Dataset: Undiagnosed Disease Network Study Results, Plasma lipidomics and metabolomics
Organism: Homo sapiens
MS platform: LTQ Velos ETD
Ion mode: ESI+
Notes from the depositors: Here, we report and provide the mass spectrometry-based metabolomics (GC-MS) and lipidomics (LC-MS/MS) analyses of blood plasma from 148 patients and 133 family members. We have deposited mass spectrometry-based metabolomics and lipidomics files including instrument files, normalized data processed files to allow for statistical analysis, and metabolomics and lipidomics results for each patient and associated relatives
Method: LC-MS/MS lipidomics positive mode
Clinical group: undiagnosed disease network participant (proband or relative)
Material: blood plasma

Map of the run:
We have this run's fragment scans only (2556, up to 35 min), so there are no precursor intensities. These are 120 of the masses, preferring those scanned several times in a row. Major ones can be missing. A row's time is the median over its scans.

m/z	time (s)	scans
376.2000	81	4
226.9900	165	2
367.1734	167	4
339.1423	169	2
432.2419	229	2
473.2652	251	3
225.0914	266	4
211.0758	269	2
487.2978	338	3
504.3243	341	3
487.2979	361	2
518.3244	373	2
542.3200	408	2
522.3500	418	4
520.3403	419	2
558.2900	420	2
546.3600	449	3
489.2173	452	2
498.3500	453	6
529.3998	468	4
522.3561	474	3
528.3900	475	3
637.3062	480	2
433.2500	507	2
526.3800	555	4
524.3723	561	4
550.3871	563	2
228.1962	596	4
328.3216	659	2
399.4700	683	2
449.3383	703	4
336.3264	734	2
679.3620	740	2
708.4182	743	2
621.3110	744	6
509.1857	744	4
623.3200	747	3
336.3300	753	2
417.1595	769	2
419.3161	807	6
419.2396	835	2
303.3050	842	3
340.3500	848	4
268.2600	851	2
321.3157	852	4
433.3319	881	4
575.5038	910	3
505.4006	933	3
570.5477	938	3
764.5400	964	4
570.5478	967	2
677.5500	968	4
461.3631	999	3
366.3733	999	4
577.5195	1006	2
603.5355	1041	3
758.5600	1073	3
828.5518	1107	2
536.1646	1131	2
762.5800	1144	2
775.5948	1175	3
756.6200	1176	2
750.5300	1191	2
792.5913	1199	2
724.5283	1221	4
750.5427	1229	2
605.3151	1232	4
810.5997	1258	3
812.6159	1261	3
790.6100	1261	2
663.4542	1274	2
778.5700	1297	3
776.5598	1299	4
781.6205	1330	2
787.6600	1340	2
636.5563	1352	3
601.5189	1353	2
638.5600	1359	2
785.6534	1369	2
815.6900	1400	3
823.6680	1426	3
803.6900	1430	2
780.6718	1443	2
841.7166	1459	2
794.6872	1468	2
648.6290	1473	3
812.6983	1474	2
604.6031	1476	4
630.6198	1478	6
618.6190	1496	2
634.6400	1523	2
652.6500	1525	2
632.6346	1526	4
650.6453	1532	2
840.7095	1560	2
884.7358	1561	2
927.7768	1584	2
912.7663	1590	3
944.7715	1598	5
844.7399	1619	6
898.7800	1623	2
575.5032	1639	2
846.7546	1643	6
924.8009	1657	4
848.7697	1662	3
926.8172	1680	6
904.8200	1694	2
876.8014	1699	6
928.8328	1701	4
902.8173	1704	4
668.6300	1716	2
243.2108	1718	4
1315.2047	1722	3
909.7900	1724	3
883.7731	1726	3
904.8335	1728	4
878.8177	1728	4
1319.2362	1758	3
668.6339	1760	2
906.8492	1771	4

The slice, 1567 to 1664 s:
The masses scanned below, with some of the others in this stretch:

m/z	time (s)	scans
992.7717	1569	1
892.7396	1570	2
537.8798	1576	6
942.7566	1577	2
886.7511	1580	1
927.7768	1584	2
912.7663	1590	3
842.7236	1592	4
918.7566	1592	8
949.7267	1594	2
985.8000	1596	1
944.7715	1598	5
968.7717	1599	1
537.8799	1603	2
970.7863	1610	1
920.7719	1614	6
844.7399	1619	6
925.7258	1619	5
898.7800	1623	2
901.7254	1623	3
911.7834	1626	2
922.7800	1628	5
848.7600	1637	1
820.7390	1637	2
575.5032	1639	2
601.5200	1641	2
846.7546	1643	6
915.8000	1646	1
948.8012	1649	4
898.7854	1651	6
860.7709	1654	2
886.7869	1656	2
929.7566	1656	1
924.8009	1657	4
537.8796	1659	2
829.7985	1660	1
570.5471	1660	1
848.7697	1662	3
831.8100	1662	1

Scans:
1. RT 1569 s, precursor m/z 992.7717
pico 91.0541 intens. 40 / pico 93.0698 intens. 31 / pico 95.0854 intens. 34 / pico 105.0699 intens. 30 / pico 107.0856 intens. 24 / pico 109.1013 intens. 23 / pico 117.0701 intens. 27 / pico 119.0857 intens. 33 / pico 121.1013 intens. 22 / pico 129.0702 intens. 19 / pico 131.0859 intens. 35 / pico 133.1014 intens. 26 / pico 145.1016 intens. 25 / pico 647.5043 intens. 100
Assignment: Level 3: TG 62:14 | C65H98O6 | [M+NH4]+.
Assigned peaks:
  91.0541 C7H7+
  93.0698 C7H9+
  95.0854 C7H11+
  105.0699 C8H9+
  107.0856 C8H11+
  109.1013 C8H13+
  117.0701 C9H9+
  119.0857 C9H11+
  121.1013 C9H13+
  129.0702 C10H9+
  131.0859 C10H11+
  133.1014 C10H13+
  145.1016 C11H13+
  647.5043 C43H67O4+

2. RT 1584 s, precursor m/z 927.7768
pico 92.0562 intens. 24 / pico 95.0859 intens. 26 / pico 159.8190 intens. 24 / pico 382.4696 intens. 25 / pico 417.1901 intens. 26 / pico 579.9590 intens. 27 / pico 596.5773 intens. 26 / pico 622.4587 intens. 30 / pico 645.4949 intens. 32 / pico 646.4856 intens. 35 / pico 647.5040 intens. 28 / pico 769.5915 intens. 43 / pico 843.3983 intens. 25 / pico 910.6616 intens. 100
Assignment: Best ion formula, uncertain: C57H103N2O7+. Another ion of the same compound would help confirm this.

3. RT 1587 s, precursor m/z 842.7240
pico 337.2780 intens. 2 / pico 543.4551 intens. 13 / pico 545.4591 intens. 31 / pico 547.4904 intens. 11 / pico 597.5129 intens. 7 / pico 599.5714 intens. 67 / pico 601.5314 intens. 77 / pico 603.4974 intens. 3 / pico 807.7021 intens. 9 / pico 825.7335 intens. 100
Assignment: Composition C53H96NO6+; not identified further.

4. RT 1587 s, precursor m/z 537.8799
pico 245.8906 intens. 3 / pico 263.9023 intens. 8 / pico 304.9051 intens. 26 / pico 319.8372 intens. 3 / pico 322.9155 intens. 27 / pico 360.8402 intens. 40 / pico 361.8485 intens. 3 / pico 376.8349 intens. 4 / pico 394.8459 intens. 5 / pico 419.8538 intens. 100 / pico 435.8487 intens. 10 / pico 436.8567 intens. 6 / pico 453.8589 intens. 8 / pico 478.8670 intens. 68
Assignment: Reads as inorganic or metal-containing ion. Estimated probability 0.80.

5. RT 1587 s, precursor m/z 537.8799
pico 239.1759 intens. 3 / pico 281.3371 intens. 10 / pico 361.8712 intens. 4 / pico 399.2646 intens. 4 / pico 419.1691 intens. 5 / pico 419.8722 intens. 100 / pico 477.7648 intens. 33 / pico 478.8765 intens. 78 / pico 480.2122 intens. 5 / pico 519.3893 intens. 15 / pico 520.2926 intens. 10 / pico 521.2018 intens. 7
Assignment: Reads as inorganic or metal-containing ion. Estimated probability 0.80.

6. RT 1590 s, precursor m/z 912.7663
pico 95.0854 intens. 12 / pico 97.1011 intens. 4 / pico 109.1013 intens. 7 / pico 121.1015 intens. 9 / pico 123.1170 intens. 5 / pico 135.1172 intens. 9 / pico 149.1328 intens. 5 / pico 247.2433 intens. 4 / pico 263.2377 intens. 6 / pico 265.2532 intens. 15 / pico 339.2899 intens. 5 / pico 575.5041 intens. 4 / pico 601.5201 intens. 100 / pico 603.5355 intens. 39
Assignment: Best ion formula, uncertain: C57H102NO7+.
Assigned peaks:
  95.0854 C7H11+
  109.1013 C8H13+
  121.1015 C9H13+
  123.1170 C9H15+
  135.1172 C10H15+
  149.1328 C11H17+
  263.2377 C18H31O+
  265.2532 C18H33O+
  339.2899 C21H39O3+
  601.5201 C39H69O4+
  603.5355 C39H71O4+

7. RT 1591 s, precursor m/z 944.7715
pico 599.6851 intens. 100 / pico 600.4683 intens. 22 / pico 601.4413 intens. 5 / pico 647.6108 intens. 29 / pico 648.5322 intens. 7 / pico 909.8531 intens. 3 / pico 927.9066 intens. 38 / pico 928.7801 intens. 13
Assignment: Best ion formula, uncertain: C61H102NO6+. Some main peaks are unassigned, so the spectrum may be mixed.

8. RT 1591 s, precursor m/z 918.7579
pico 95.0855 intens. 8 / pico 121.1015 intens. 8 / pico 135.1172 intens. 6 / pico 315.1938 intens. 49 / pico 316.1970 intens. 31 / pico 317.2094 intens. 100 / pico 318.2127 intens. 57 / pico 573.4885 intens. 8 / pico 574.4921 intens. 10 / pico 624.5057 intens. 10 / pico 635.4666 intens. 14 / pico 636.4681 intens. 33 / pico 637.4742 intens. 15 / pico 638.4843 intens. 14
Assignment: Best ion formula, uncertain: C59H100NO6+.

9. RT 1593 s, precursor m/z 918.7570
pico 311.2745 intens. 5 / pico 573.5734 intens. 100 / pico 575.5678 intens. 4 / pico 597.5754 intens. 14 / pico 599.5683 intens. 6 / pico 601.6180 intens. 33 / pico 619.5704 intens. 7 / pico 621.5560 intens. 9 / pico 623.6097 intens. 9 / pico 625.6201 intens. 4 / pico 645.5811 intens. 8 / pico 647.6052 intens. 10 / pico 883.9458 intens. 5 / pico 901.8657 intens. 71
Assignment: Best ion formula, uncertain: C59H100NO6+.

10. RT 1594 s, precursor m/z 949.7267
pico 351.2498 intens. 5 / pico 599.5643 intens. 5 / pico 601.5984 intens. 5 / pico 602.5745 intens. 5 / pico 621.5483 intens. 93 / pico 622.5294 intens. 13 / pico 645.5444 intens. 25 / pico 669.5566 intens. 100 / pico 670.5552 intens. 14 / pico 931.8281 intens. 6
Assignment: Best ion formula, uncertain: C61H98NaO6+.
Assigned peaks:
  351.2498 C19H36NaO4+
  599.5643 C37H75O5+
  621.5483 C39H73O5+
  669.5566 C45H74NaO2+

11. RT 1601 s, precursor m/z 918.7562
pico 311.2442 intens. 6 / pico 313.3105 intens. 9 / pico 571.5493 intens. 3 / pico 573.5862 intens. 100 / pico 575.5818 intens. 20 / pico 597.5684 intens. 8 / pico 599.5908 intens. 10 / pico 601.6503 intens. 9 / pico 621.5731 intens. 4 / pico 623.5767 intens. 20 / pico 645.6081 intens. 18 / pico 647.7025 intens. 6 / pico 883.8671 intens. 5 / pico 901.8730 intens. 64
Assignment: Best ion formula, uncertain: C59H100NO6+. Estimated probability 0.86. Likely class: Glycerolipids.
Assigned peaks:
  313.3105 C20H41O2+
  623.5767 C43H75O2+
  645.6081 C42H79NO3+•

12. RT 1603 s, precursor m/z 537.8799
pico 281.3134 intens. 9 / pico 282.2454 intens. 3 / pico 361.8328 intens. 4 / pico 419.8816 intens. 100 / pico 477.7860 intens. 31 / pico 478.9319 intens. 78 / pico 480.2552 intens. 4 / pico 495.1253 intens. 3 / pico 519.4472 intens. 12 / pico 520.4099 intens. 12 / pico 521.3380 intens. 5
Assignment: Reads as inorganic or metal-containing ion. A better scan would help confirm this. Estimated probability 0.71.

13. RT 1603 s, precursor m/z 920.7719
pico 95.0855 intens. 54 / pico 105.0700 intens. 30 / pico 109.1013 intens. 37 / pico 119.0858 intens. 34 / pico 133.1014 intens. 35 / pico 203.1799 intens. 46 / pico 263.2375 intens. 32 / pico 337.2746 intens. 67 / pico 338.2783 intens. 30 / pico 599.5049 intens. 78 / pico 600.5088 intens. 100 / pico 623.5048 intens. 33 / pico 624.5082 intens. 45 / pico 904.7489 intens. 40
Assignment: [M+NH4]+ of TG 56:8, C59H98O6 (rule-based lipid annotation).
Assigned peaks:
  95.0855 C7H11+
  105.0700 C8H9+
  109.1013 C8H13+
  119.0858 C9H11+
  133.1014 C10H13+
  203.1799 C15H23+
  263.2375 C18H31O+
  337.2746 C21H37O3+
  599.5049 C39H67O4+
  600.5088 C39H68O4+•
  623.5048 C41H67O4+
  904.7489 C59H100O6+•

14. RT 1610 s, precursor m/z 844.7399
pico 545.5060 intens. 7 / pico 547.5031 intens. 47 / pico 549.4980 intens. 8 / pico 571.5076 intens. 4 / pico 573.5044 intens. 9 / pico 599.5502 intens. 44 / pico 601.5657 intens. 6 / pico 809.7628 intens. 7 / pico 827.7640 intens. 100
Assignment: Best ion formula, uncertain: C53H98NO6+. A better scan would help confirm this. Some main peaks are unassigned, so the spectrum may be mixed.

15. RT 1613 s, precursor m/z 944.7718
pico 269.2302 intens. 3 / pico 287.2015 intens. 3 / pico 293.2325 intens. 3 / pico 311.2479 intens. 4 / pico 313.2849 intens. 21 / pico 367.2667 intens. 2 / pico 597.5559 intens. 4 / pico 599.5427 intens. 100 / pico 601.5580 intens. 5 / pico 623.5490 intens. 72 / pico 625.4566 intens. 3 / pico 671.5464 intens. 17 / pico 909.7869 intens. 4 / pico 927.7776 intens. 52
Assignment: Best ion formula, uncertain: C61H102NO6+. Estimated probability 0.70.
Assigned peaks:
  599.5427 C40H71O3+
  601.5580 C40H73O3+
  671.5464 C42H73NO5+•

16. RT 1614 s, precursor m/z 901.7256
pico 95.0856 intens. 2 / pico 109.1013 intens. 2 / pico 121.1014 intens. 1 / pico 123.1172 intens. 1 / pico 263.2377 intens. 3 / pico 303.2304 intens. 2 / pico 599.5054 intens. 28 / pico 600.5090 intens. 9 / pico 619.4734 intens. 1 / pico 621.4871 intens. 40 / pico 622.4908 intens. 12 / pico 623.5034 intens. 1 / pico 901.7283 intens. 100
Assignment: Best ion formula, uncertain: C57H98NaO6+.
Assigned peaks:
  95.0856 C7H11+
  263.2377 C18H31O+
  303.2304 C18H32NaO2+
  901.7283 C57H98NaO6+ precursor

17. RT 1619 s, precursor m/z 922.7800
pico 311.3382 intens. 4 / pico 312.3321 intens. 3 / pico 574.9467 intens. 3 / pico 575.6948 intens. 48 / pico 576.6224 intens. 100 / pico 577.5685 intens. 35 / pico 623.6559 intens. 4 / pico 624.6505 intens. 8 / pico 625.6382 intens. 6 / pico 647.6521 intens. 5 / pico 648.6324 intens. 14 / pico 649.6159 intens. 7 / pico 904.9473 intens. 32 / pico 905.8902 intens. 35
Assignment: Best ion formula, uncertain: C59H104NO6+.
Assigned peaks:
  577.5685 C42H73+
  647.6521 C47H83+
  648.6324 C42H82NO3+
  649.6159 C42H81O4+

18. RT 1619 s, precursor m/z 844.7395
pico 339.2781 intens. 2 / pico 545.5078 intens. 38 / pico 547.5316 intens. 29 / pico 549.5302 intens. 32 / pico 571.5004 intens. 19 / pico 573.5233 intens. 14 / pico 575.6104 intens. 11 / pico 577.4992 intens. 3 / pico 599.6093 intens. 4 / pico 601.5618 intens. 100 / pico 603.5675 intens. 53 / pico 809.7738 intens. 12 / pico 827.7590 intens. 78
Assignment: Best ion formula, uncertain: C53H98NO6+. Estimated probability 0.73.
Assigned peaks:
  549.5302 C39H67N+•
  571.5004 C37H65NO3+•
  573.5233 C38H69O3+
  575.6104 C40H79O+

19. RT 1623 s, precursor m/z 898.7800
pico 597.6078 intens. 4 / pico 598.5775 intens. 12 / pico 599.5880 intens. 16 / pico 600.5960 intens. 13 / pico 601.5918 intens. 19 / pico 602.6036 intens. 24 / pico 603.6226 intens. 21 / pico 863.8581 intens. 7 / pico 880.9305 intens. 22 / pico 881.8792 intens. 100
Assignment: Best ion formula, uncertain: C57H104NO6+. A better scan would help confirm this. Some main peaks are unassigned, so the spectrum may be mixed.

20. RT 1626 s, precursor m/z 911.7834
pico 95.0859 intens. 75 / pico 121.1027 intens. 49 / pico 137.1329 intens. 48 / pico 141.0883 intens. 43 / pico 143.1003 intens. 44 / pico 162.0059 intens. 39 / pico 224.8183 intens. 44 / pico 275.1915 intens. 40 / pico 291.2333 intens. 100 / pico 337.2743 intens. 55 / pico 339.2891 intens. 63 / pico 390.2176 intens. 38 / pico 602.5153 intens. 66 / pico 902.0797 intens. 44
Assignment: Best ion formula, uncertain: C57H103N2O6+. Another ion of the same compound would help confirm this. Estimated probability 0.87.
Assigned peaks:
  95.0859 C7H11+
  137.1329 C10H17+
  291.2333 C19H31O2+
  337.2743 C21H37O3+
  339.2891 C21H39O3+
  602.5153 C38H68NO4+

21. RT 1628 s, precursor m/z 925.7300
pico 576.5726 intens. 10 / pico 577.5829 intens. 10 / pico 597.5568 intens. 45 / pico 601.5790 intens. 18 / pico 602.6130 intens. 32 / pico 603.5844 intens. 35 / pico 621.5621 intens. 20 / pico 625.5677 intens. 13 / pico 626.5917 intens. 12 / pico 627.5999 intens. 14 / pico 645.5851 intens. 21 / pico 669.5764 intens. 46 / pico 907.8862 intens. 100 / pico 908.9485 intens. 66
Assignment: This mass peaks at the same time as that of scan 13, and the two masses fit one molecule, C59H98O6, as [M+NH4]+ there and [M+Na]+ here. That would make the ion C59H98NaO6+.

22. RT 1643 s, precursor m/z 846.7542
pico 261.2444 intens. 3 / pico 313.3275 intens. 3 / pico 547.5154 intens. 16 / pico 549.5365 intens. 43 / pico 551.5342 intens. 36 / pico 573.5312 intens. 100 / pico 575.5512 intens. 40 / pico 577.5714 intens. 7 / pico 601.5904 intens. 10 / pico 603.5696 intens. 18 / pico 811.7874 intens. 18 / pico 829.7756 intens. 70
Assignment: Composition C53H100NO6+; not identified further. A better scan would help confirm this.

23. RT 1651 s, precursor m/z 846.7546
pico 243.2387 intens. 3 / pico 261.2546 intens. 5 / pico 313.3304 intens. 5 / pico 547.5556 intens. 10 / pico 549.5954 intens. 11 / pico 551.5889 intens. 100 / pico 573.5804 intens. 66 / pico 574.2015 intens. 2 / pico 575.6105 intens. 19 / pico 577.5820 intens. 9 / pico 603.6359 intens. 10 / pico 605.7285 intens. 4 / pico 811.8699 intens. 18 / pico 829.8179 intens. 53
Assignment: Best ion formula, uncertain: C53H100NO6+. A better scan would help confirm this.

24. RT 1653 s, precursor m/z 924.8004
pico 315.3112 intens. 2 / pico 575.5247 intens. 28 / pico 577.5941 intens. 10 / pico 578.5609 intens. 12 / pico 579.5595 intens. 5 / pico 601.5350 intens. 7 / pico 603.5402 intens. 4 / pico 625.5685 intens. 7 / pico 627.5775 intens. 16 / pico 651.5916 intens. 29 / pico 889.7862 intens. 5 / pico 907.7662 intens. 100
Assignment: Best ion formula, uncertain: C59H106NO6+.

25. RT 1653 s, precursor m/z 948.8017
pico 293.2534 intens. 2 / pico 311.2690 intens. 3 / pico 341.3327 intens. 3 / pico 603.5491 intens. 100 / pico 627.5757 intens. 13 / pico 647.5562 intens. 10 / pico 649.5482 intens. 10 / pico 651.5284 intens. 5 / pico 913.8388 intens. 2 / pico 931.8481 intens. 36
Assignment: Ion C61H106NO6+, likely [M+NH4]+ of C61H102O6; structure open. Estimated probability 0.93. Likely class: Glycerolipids. A better scan would help confirm this.
Assigned peaks:
  603.5491 C43H71O+

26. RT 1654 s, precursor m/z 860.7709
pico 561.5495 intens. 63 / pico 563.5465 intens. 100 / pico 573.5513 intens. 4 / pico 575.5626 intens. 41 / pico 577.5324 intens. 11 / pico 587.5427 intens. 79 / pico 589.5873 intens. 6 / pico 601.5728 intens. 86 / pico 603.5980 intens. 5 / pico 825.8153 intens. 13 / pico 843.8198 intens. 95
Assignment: Best ion formula, uncertain: C54H102NO6+.

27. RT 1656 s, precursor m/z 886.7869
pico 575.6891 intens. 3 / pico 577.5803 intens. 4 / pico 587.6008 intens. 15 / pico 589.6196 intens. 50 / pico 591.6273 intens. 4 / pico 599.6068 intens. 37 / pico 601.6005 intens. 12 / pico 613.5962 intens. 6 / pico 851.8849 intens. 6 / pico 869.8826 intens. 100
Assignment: Best ion formula, uncertain: C56H104NO6+.

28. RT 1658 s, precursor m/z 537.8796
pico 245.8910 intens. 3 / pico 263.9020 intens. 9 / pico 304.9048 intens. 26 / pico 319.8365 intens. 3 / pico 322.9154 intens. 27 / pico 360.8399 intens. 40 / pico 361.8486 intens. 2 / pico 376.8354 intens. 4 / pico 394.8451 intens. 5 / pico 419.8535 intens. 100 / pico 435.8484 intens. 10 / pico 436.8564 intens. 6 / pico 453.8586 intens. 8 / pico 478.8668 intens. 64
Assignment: Reads as inorganic or metal-containing ion. Estimated probability 0.80.

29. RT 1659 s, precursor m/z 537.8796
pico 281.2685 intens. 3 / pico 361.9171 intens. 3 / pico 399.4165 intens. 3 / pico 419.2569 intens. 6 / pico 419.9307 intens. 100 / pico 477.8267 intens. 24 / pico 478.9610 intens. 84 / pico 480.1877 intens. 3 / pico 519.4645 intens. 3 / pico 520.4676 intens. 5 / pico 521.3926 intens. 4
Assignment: Reads as inorganic or metal-containing ion. Estimated probability 0.80.

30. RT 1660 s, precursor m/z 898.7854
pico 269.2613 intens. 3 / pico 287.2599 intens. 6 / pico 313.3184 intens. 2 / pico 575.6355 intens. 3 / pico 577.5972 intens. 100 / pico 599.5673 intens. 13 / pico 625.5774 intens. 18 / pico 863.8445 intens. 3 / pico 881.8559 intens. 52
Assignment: Best ion formula, uncertain: C57H104NO6+.

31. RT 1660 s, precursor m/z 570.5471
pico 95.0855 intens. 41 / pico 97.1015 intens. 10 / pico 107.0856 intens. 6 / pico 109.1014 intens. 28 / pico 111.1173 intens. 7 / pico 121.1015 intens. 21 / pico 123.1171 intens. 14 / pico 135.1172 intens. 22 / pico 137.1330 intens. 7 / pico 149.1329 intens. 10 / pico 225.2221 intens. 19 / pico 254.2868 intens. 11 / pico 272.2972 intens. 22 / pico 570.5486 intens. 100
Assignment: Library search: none. No formula scored well. Low-mass fragments fit 149.1329 C11H17+, 137.1330 C10H17+, 135.1172 C10H15+, 123.1171 C9H15+, 121.1015 C9H13+, 111.1173 C8H15+, 109.1014 C8H13+, 107.0856 C8H11+, 97.1015 C7H13+, 95.0855 C7H11+.

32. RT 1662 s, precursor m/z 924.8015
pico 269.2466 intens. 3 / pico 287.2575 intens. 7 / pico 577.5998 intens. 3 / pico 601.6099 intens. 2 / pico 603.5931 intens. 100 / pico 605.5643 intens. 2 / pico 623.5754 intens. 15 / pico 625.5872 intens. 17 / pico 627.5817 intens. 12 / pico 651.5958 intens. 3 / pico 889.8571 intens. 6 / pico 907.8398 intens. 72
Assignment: Best ion formula, uncertain: C59H106NO6+. Estimated probability 0.60.
Assigned peaks:
  287.2575 C17H35O3+
  623.5754 C43H75O2+

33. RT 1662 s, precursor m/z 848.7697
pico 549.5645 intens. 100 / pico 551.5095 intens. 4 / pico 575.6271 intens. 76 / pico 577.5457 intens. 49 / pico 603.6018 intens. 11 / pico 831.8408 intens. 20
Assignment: Best ion formula, uncertain: C53H102NO6+. A better scan would help confirm this. Estimated probability 0.80.
Assigned peaks:
  549.5645 C37H73O2+

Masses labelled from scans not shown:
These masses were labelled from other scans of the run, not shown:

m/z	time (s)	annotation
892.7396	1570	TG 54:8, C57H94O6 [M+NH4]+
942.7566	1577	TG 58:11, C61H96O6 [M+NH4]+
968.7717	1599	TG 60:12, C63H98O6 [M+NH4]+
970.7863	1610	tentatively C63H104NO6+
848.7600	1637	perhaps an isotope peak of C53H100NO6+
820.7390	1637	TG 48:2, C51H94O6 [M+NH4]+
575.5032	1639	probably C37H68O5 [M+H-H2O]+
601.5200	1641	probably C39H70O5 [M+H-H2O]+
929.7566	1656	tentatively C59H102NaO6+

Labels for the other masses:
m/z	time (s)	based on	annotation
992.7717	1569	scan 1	TG 62:14, C65H98O6 [M+NH4]+
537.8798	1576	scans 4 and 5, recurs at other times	probably an inorganic or metal-containing ion (perhaps background, or a peak's tail)
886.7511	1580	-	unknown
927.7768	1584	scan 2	tentatively C57H103N2O7+
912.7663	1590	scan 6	tentatively C57H102NO7+
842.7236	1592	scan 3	probably C53H96NO6+
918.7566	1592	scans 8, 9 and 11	tentatively C59H100NO6+
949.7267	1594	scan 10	tentatively C61H98NaO6+
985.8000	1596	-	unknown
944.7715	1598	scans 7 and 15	tentatively C61H102NO6+ (the spectrum may be mixed)
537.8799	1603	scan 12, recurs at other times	probably an inorganic or metal-containing ion (perhaps background, or a peak's tail)
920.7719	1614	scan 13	TG 56:8, C59H98O6 [M+NH4]+
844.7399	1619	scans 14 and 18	tentatively C53H98NO6+ (the spectrum may be mixed)
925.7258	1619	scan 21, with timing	probably [M+Na]+ of the molecule that gives 920.7719 (TG 56:8)
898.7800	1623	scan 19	tentatively C57H104NO6+ (the spectrum may be mixed)
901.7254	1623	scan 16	tentatively C57H98NaO6+
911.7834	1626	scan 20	tentatively C57H103N2O6+
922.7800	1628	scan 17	tentatively C59H104NO6+
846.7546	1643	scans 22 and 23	probably C53H100NO6+
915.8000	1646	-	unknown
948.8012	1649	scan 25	probably C61H102O6 [M+NH4]+
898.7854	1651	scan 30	tentatively C57H104NO6+
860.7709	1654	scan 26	tentatively C54H102NO6+
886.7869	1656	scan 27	tentatively C56H104NO6+
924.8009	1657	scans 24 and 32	tentatively C59H106NO6+
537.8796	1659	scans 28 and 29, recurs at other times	probably an inorganic or metal-containing ion (perhaps background, or a peak's tail)
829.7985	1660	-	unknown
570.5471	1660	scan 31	unknown
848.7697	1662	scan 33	tentatively C53H102NO6+
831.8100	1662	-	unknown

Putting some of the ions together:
- At 1614 s, 2 masses probably come from one molecule, TG 56:8 (C59H98O6): 920.7719 [M+NH4]+ and 925.7258 [M+Na]+.